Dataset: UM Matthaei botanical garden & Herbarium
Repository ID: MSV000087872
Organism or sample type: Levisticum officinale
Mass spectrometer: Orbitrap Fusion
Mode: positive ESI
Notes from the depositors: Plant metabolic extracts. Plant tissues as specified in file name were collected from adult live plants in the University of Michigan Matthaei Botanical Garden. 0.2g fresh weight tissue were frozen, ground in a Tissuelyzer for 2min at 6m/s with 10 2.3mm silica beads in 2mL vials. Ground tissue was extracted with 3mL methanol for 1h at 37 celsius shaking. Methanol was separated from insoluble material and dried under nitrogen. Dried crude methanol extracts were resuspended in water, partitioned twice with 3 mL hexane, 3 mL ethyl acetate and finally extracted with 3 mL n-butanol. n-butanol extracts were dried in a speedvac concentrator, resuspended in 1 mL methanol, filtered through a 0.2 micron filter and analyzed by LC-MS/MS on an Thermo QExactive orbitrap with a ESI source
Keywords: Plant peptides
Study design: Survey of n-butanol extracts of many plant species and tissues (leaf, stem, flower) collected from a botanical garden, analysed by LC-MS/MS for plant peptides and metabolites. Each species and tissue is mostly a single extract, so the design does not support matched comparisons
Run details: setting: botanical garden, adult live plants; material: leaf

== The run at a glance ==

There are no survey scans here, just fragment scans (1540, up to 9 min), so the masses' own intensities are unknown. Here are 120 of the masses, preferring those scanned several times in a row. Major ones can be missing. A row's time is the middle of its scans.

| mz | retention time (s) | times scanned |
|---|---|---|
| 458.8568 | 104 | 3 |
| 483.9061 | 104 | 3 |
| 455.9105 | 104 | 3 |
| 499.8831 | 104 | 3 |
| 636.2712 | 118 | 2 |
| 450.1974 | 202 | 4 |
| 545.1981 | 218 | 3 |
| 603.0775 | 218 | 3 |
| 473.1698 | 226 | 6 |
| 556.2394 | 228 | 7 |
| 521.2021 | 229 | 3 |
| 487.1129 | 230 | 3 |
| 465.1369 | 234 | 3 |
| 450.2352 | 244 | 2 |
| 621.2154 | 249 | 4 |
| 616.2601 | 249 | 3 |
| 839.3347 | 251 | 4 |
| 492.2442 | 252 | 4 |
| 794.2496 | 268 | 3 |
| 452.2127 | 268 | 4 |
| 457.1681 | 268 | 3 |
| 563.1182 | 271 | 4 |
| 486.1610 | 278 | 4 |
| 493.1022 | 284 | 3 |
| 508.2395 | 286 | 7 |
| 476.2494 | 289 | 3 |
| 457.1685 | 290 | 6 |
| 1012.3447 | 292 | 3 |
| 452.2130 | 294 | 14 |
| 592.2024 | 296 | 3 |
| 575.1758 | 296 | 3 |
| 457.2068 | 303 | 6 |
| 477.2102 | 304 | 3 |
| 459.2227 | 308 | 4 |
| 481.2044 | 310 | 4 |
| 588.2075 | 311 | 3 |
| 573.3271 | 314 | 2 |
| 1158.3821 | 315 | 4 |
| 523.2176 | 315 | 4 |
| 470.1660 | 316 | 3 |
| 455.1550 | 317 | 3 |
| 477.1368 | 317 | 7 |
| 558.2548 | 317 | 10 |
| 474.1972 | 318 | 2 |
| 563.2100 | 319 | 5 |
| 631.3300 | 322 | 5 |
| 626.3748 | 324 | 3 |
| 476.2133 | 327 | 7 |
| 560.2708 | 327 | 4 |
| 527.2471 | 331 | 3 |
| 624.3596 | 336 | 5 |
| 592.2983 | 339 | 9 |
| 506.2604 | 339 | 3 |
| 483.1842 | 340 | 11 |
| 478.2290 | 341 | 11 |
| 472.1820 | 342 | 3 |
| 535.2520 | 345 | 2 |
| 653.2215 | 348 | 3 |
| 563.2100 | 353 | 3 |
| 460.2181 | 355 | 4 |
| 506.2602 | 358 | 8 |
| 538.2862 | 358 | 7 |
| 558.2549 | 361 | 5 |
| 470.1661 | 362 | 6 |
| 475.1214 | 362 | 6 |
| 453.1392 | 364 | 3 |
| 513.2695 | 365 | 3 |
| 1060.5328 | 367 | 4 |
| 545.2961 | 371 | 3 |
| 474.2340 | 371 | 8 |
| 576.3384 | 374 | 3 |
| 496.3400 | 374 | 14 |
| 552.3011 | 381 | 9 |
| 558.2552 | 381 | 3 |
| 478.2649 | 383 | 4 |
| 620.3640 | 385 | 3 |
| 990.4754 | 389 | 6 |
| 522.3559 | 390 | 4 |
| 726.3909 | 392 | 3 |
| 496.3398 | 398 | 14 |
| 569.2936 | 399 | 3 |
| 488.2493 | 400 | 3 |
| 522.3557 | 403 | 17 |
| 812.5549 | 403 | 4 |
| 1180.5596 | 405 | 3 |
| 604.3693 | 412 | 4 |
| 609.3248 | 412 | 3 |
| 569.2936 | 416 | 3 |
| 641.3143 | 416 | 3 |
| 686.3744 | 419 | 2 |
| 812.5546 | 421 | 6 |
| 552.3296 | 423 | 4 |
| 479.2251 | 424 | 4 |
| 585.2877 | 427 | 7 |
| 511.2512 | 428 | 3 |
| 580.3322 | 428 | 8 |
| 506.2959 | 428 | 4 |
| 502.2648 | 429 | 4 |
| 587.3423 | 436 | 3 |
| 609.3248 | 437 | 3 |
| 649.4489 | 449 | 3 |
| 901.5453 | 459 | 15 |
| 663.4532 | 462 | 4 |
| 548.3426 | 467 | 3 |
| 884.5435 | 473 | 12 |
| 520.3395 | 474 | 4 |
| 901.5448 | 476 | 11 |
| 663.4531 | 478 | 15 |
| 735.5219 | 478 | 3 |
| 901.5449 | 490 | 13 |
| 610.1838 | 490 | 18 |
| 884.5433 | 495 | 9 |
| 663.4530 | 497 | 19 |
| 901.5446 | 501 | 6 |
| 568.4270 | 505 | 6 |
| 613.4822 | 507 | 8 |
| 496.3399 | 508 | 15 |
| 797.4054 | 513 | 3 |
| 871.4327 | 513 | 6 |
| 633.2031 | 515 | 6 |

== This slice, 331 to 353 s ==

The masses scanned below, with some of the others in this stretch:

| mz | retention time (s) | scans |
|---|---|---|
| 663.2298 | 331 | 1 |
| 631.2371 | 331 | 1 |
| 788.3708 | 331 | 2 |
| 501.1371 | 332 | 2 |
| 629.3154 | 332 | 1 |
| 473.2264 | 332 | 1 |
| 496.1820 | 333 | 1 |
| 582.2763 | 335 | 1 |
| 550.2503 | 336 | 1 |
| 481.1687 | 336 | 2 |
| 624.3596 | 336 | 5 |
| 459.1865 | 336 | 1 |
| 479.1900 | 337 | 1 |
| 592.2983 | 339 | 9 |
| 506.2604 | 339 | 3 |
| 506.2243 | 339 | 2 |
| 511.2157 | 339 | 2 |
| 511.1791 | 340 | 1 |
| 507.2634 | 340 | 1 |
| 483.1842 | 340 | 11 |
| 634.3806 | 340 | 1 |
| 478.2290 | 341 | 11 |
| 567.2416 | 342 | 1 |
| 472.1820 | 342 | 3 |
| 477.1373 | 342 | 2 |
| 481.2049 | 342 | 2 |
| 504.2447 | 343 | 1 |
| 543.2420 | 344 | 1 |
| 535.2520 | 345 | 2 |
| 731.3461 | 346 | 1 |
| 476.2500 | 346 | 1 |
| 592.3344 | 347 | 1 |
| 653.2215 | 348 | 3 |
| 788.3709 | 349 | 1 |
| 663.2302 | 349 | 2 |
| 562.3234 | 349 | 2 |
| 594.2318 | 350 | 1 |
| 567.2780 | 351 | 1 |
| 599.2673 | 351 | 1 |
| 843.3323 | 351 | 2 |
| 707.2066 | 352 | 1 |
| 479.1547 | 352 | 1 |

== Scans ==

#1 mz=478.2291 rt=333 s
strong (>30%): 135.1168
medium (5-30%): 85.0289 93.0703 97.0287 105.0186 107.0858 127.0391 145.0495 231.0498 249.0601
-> Likely formula C21H32O11 ([M+NH4]+, ion C21H36NO11+).
Annotated peaks: 249.0601 = C9H13O8+ | 231.0498 = C9H11O7+ | 145.0495 = C6H9O4+ | 135.1168 = C10H15+ | 127.0391 = C6H7O3+ | 107.0858 = C8H11+ | 105.0186 = C3H5O4+ | 97.0287 = C5H5O2+ | 93.0703 = C7H9+ | 85.0289 = C4H5O2+

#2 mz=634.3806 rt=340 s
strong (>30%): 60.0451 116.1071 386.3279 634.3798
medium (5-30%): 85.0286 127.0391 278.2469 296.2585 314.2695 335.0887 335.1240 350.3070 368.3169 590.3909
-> Best ion formula, uncertain: C31H56NO12+. Another ion of the same compound would help confirm this.
Annotated peaks: 634.3798 = precursor | 590.3909 = C30H56NO10+ (loss of CO2) | 386.3279 = C22H44NO4+ | 368.3169 = C22H42NO3+ | 350.3070 = C22H40NO2+ | 314.2695 = C18H36NO3+ | 296.2585 = C18H34NO2+ | 127.0391 = C6H7O3+ | 116.1071 = C6H14NO+ | 85.0286 = C4H5O2+ | 60.0451 = C2H6NO+

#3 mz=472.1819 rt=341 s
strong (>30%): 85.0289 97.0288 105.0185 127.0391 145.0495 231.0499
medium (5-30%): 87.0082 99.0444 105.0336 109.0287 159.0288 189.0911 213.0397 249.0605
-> Likely formula C21H26O11 ([M+NH4]+, ion C21H30NO11+).
Annotated peaks: 249.0605 = C9H13O8+ | 231.0499 = C9H11O7+ | 213.0397 = C9H9O6+ | 189.0911 = C12H13O2+ | 159.0288 = C6H7O5+ | 145.0495 = C6H9O4+ | 127.0391 = C6H7O3+ | 109.0287 = C6H5O2+ | 105.0336 = C7H5O+ | 105.0185 = C3H5O4+ | 99.0444 = C5H7O2+ | 97.0288 = C5H5O2+ | 87.0082 = C3H3O3+ | 85.0289 = C4H5O2+

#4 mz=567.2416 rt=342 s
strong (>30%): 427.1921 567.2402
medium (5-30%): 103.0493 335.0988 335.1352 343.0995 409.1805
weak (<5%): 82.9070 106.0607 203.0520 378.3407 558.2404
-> Best ion formula, uncertain: C26H40NaO12+. A better scan would help confirm this.

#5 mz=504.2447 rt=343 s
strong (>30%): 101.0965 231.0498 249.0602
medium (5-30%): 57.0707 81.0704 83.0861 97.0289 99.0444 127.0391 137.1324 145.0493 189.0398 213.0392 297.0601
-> Tentative formulas, best first: C23H38NO11+ 0.68. Top candidate: [M+NH4]+ of C23H34O11. Under C23H38NO11+: peaks explained: 249.0602 C9H13O8+, 231.0498 C9H11O7+, 213.0392 C9H9O6+, 189.0398 C7H9O6+, 145.0493 C6H9O4+, 137.1324 C10H17+, 127.0391 C6H7O3+, 101.0965 C6H13O+, 99.0444 C5H7O2+, 97.0289 C5H5O2+, 83.0861 C6H11+, 81.0704 C6H9+, 57.0707 C4H9+.

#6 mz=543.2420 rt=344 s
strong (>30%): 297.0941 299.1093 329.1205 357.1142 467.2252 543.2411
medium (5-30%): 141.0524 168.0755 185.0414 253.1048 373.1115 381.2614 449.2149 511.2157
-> Likely formula C24H40O12 ([M+Na]+, ion C24H40NaO12+). Another ion of the same compound would help confirm this.
Annotated peaks: 543.2411 = precursor | 511.2157 = C23H36NaO11+ (loss of CH4O) | 467.2252 = C22H36NaO9+ (loss of C2H4O3) | 449.2149 = C22H34NaO8+ (loss of C2H6O4) | 381.2614 = C20H38NaO5+ | 373.1115 = C14H22NaO10+ | 329.1205 = C13H22NaO8+ | 297.0941 = C12H18NaO7+ | 253.1048 = C11H18NaO5+ | 185.0414 = C6H10NaO5+ | 141.0524 = C5H10NaO3+

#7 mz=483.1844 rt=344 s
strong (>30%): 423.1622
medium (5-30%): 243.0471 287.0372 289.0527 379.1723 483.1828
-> Elutes with scan 1, and together they fit one molecule, C21H32O11, as [M+NH4]+ there and [M+Na]+ here. So this ion is probably C21H32NaO11+.
Annotated peaks: 483.1828 = precursor | 423.1622 = C19H28NaO9+ (loss of C2H4O2) | 379.1723 = C18H28NaO7+ | 289.0527 = C9H14NaO9+ | 287.0372 = C9H12NaO9+ | 243.0471 = C8H12NaO7+

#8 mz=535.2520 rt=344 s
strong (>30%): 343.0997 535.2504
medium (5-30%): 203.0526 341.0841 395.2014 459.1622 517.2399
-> Best ion formula, uncertain: C26H40NaO10+. A better scan would help confirm this.
Annotated peaks: 535.2504 = precursor | 517.2399 = C26H38NaO9+ (loss of H2O) | 343.0997 = C13H20NaO9+ | 341.0841 = C13H18NaO9+ | 203.0526 = C6H12NaO6+

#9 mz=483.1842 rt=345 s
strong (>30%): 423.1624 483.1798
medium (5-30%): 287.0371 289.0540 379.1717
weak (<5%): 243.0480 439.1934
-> This mass peaks at the same time as that of scan 1, and the two masses fit one molecule, C21H32O11, as [M+NH4]+ there and [M+Na]+ here. That would make the ion C21H32NaO11+.
Annotated peaks: 483.1798 = precursor | 439.1934 = C20H32NaO9+ (loss of CO2) | 423.1624 = C19H28NaO9+ (loss of C2H4O2) | 289.0540 = C9H14NaO9+ | 287.0371 = C9H12NaO9+ | 243.0480 = C8H12NaO7+

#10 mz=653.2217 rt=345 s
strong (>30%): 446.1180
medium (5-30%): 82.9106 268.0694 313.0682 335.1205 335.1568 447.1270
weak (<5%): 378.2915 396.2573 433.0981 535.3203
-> Best ion formula, uncertain: C32H38NaO13+. A better scan would help confirm this.
Annotated peaks: 447.1270 = C20H24NaO10+ | 446.1180 = C20H23NaO10+• | 433.0981 = C17H21O13+ | 313.0682 = C15H14NaO6+

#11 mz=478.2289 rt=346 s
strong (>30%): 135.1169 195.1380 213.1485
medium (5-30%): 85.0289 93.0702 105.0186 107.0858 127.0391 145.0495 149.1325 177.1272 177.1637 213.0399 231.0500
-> Likely formula C21H32O11 ([M+NH4]+, ion C21H36NO11+).
Annotated peaks: 231.0500 = C9H11O7+ | 213.1485 = C12H21O3+ | 213.0399 = C9H9O6+ | 195.1380 = C12H19O2+ | 177.1637 = C13H21+ | 177.1272 = C12H17O+ | 149.1325 = C11H17+ | 145.0495 = C6H9O4+ | 135.1169 = C10H15+ | 127.0391 = C6H7O3+ | 107.0858 = C8H11+ | 105.0186 = C3H5O4+ | 93.0702 = C7H9+ | 85.0289 = C4H5O2+

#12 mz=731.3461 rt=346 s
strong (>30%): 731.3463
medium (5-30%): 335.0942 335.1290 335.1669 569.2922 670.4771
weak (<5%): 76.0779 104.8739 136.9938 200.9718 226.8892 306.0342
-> Best ion formula, uncertain: C35H55O16+. Another ion of the same compound would help confirm this.

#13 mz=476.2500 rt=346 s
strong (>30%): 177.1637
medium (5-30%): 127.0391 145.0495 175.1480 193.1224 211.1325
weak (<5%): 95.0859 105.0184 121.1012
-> Likely formula C22H34O10 ([M+NH4]+, ion C22H38NO10+).
Annotated peaks: 211.1325 = C12H19O3+ | 193.1224 = C12H17O2+ | 177.1637 = C13H21+ | 175.1480 = C13H19+ | 145.0495 = C6H9O4+ | 127.0391 = C6H7O3+ | 121.1012 = C9H13+ | 105.0184 = C3H5O4+ | 95.0859 = C7H11+

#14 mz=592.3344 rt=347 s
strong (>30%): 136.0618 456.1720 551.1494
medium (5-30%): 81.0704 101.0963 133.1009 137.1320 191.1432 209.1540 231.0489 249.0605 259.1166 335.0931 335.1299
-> By mass alone: 136.0618 C5H6N5+, 133.1009 C10H13+, 101.0963 C6H13O+, 81.0704 C6H9+.

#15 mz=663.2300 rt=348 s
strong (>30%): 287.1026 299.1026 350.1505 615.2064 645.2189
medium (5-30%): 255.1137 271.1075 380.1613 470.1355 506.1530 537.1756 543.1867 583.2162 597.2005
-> Ion C30H36FN4O12+; neutral C30H35FN4O12, RDBE 15; structure open.
Annotated peaks: 645.2189 = C30H34FN4O11+ (loss of H2O) | 615.2064 = C29H33N3O12+• | 597.2005 = C29H30FN4O9+ | 470.1355 = C23H21FN3O7+ | 299.1026 = C16H15N2O4+ | 287.1026 = C15H15N2O4+ | 271.1075 = C15H15N2O3+

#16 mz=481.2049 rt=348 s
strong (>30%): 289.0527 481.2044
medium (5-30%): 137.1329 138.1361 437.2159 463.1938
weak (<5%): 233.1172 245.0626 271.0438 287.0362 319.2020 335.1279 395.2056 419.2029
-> Elutes with scan 13, and the two masses fit one molecule, C22H34O10, as [M+NH4]+ there and [M+Na]+ here. The ion is then C22H34NaO10+.
Annotated peaks: 481.2044 = precursor | 463.1938 = C22H32NaO9+ (loss of H2O) | 437.2159 = C21H34NaO8+ (loss of CO2) | 395.2056 = C19H32NaO7+ (loss of C3H2O3) | 289.0527 = C9H14NaO9+ | 271.0438 = C9H12NaO8+ | 245.0626 = C8H14NaO7+ | 233.1172 = C14H17O3+ | 137.1329 = C10H17+
Chance of each structure for C22H34O10 [M+Na]+: CC1=CC(O)CC(C)(C)C1C=CC(C)OC1OC(COC(=O)CC(=O)O)C(O)C(O)C1O (in silico) (10%) | CC1=C(C=CC(C)O)C(C)(C)CC(OC2OC(COC(=O)CC(=O)O)C(O)C(O)C2O)C1 (in silico) (4%) | not listed (86%)

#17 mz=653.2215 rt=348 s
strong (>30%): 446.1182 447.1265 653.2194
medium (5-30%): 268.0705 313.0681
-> Likely formula C32H38O13 ([M+Na]+, ion C32H38NaO13+). A better scan would help confirm this.
Annotated peaks: 653.2194 = precursor | 447.1265 = C20H24NaO10+ | 446.1182 = C20H23NaO10+• | 313.0681 = C15H14NaO6+ | 268.0705 = C14H13NaO4+•
Chance of each structure for C32H38O13 [M+Na]+: CC=C1C(OC2OC(CO)C(O)C(O)C2O)OC=C(C(=O)OCCc2ccc(O)cc2)C1CC(=O)Oc1ccc(CCO)cc1 (5%) | CC=C1C(OC2OC(CO)C(O)C(O)C2O)OC=C(C(=O)OCCc2ccc(O)cc2)C1CC(=O)OCCc1ccc(O)cc1 (5%) | not listed (90%)

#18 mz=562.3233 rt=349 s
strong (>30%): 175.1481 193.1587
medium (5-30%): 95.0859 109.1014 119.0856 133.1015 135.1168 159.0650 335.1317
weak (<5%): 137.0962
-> Likely formula C27H44O11 ([M+NH4]+, ion C27H48NO11+).
Annotated peaks: 193.1587 = C13H21O+ | 175.1481 = C13H19+ | 159.0650 = C7H11O4+ | 137.0962 = C9H13O+ | 135.1168 = C10H15+ | 133.1015 = C10H13+ | 119.0856 = C9H11+ | 109.1014 = C8H13+ | 95.0859 = C7H11+

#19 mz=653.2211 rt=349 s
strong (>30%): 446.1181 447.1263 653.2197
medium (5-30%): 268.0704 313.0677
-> Likely formula C32H38O13 ([M+Na]+, ion C32H38NaO13+). A better scan would help confirm this.
Annotated peaks: 653.2197 = precursor | 447.1263 = C20H24NaO10+ | 446.1181 = C20H23NaO10+• | 313.0677 = C15H14NaO6+ | 268.0704 = C14H13NaO4+•
Chance of each structure for C32H38O13 [M+Na]+: CC=C1C(OC2OC(CO)C(O)C(O)C2O)OC=C(C(=O)OCCc2ccc(O)cc2)C1CC(=O)Oc1ccc(CCO)cc1 (5%) | CC=C1C(OC2OC(CO)C(O)C(O)C2O)OC=C(C(=O)OCCc2ccc(O)cc2)C1CC(=O)OCCc1ccc(O)cc1 (5%) | not listed (90%)

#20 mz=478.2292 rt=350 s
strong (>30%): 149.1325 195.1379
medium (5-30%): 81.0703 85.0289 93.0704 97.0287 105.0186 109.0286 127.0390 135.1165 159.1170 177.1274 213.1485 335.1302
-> Likely formula C21H32O11 ([M+NH4]+, ion C21H36NO11+).
Annotated peaks: 213.1485 = C12H21O3+ | 195.1379 = C12H19O2+ | 177.1274 = C12H17O+ | 159.1170 = C12H15+ | 149.1325 = C11H17+ | 135.1165 = C10H15+ | 127.0390 = C6H7O3+ | 109.0286 = C6H5O2+ | 105.0186 = C3H5O4+ | 97.0287 = C5H5O2+ | 93.0704 = C7H9+ | 85.0289 = C4H5O2+ | 81.0703 = C6H9+

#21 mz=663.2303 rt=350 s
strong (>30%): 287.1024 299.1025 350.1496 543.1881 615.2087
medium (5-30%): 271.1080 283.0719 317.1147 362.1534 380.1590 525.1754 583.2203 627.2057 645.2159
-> Ion C32H38F2N2O9P+; neutral C32H37F2N2O9P, RDBE 15; structure open.
Annotated peaks: 645.2159 = C32H36F2N2O8P+ (loss of H2O) | 627.2057 = C32H34F2N2O7P+ (loss of 2 H2O) | 615.2087 = C31H34F2N2O7P+ (loss of CH4O2) | 299.1025 = C16H15N2O4+ | 287.1024 = C15H15N2O4+ | 271.1080 = C15H15N2O3+

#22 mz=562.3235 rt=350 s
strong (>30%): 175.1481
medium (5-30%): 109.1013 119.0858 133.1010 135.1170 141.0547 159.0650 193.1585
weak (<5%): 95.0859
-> Likely formula C27H44O11 ([M+NH4]+, ion C27H48NO11+).
Annotated peaks: 193.1585 = C13H21O+ | 175.1481 = C13H19+ | 159.0650 = C7H11O4+ | 141.0547 = C7H9O3+ | 135.1170 = C10H15+ | 133.1010 = C10H13+ | 119.0858 = C9H11+ | 109.1013 = C8H13+ | 95.0859 = C7H11+

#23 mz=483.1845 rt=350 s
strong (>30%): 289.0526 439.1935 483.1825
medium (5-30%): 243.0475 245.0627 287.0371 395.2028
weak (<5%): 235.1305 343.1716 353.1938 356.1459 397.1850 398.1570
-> This mass peaks at the same time as that of scan 1, and the two masses fit one molecule, C21H32O11, as [M+NH4]+ there and [M+Na]+ here. So this ion is probably C21H32NaO11+.
Annotated peaks: 483.1825 = precursor | 439.1935 = C20H32NaO9+ (loss of CO2) | 397.1850 = C18H30NaO8+ (loss of C3H2O3) | 353.1938 = C17H30NaO6+ | 289.0526 = C9H14NaO9+ | 287.0371 = C9H12NaO9+ | 245.0627 = C8H14NaO7+ | 243.0475 = C8H12NaO7+ | 235.1305 = C12H20NaO3+

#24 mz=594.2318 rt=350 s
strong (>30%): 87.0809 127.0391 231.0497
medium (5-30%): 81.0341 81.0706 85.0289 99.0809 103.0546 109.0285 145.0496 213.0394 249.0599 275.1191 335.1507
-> By mass alone: 127.0391 C6H7O3+, 109.0285 C6H5O2+, 103.0546 C8H7+, 99.0809 C6H11O+, 87.0809 C5H11O+, 85.0289 C4H5O2+, 81.0706 C6H9+, 81.0341 C5H5O+. Tentative formulas, best first: C25H41NO13P+ 0.26.

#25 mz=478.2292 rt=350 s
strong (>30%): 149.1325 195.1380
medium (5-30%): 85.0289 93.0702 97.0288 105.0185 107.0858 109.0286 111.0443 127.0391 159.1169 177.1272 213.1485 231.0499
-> Likely formula C21H32O11 ([M+NH4]+, ion C21H36NO11+).
Annotated peaks: 231.0499 = C9H11O7+ | 213.1485 = C12H21O3+ | 195.1380 = C12H19O2+ | 177.1272 = C12H17O+ | 159.1169 = C12H15+ | 149.1325 = C11H17+ | 127.0391 = C6H7O3+ | 111.0443 = C6H7O2+ | 109.0286 = C6H5O2+ | 107.0858 = C8H11+ | 105.0185 = C3H5O4+ | 97.0288 = C5H5O2+ | 93.0702 = C7H9+ | 85.0289 = C4H5O2+

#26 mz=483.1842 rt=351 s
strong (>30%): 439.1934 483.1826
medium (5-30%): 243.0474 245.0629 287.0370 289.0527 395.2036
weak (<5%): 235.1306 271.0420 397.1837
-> This mass peaks at the same time as that of scan 1, and together they fit one molecule, C21H32O11, as [M+NH4]+ there and [M+Na]+ here. The ion is then C21H32NaO11+.
Annotated peaks: 483.1826 = precursor | 439.1934 = C20H32NaO9+ (loss of CO2) | 397.1837 = C18H30NaO8+ (loss of C3H2O3) | 395.2036 = C19H32NaO7+ (loss of C2O4) | 289.0527 = C9H14NaO9+ | 287.0370 = C9H12NaO9+ | 271.0420 = C9H12NaO8+ | 245.0629 = C8H14NaO7+ | 243.0474 = C8H12NaO7+ | 235.1306 = C12H20NaO3+

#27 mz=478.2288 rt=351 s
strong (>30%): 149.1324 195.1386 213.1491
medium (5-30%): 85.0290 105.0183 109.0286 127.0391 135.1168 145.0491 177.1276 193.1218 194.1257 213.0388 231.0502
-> Likely formula C21H32O11 ([M+NH4]+, ion C21H36NO11+).
Annotated peaks: 231.0502 = C9H11O7+ | 213.1491 = C12H21O3+ | 213.0388 = C9H9O6+ | 195.1386 = C12H19O2+ | 193.1218 = C12H17O2+ | 177.1276 = C12H17O+ | 149.1324 = C11H17+ | 145.0491 = C6H9O4+ | 135.1168 = C10H15+ | 127.0391 = C6H7O3+ | 109.0286 = C6H5O2+ | 105.0183 = C3H5O4+ | 85.0290 = C4H5O2+

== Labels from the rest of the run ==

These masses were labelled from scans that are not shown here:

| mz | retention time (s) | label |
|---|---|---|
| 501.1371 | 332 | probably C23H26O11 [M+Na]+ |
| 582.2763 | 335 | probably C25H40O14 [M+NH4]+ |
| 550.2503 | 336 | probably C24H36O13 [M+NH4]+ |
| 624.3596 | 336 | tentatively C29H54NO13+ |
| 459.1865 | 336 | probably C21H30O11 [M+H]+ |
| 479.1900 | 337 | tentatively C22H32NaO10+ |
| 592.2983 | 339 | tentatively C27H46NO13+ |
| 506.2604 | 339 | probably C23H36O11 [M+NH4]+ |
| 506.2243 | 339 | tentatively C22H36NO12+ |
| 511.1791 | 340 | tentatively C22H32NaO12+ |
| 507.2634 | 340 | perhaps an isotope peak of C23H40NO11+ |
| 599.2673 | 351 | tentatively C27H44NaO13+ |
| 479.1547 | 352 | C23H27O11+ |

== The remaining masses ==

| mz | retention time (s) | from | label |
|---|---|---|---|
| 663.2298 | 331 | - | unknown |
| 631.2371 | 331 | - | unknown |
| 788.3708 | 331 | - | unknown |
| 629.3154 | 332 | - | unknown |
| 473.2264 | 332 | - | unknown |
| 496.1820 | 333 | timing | probably [M+NH4]+ of the molecule that gives 501.1371 (C23H26O11) |
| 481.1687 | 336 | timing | probably [M+Na]+ of the molecule that gives 459.1865 (C21H30O11) |
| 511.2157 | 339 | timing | probably [M+Na]+ of the molecule that gives 506.2604 (C23H36O11) |
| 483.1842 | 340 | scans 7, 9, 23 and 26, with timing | probably [M+Na]+ of the molecule that gives 478.2290 (C21H32O11) |
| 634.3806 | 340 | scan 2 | tentatively C31H56NO12+ |
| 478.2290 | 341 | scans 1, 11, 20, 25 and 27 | probably C21H32O11 [M+NH4]+ |
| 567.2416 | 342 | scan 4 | tentatively C26H40NaO12+ |
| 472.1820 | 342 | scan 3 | probably C21H26O11 [M+NH4]+ |
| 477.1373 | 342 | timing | probably [M+Na]+ of the molecule that gives 472.1820 (C21H26O11) |
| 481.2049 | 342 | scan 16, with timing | probably [M+Na]+ of the molecule that gives 476.2500 (C22H34O10) |
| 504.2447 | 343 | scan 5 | unknown |
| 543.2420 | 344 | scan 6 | probably C24H40O12 [M+Na]+ |
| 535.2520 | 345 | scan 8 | tentatively C26H40NaO10+ |
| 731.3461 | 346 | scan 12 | tentatively C35H55O16+ |
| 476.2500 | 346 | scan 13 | probably C22H34O10 [M+NH4]+ |
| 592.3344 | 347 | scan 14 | unknown |
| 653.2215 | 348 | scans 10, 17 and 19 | probably C32H38O13 [M+Na]+ |
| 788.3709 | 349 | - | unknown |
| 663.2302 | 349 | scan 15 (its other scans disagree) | C30H36FN4O12+ |
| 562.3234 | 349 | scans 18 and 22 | probably C27H44O11 [M+NH4]+ |
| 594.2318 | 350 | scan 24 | unknown |
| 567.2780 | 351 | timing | probably [M+Na]+ of the molecule that gives 562.3234 (C27H44O11) |
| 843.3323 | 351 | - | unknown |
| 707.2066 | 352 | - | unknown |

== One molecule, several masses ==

- At 332 s, 2 masses probably come from one molecule, C23H26O11: 501.1371 [M+Na]+ and 496.1820 [M+NH4]+.
- At 336 s, 2 masses probably come from one molecule, C21H30O11: 459.1865 [M+H]+ and 481.1687 [M+Na]+.
- At 339 s, 2 masses probably come from one molecule, C23H36O11: 506.2604 [M+NH4]+ and 511.2157 [M+Na]+.
- At 341 s, 2 masses probably come from one molecule, C21H32O11: 478.2290 [M+NH4]+ and 483.1842 [M+Na]+.
- At 342 s, 2 masses probably come from one molecule, C21H26O11: 472.1820 [M+NH4]+ and 477.1373 [M+Na]+.
- At 346 s, 2 masses probably come from one molecule, C22H34O10: 476.2500 [M+NH4]+ and 481.2049 [M+Na]+.
- At 349 s, 2 masses probably come from one molecule, C27H44O11: 562.3234 [M+NH4]+ and 567.2780 [M+Na]+.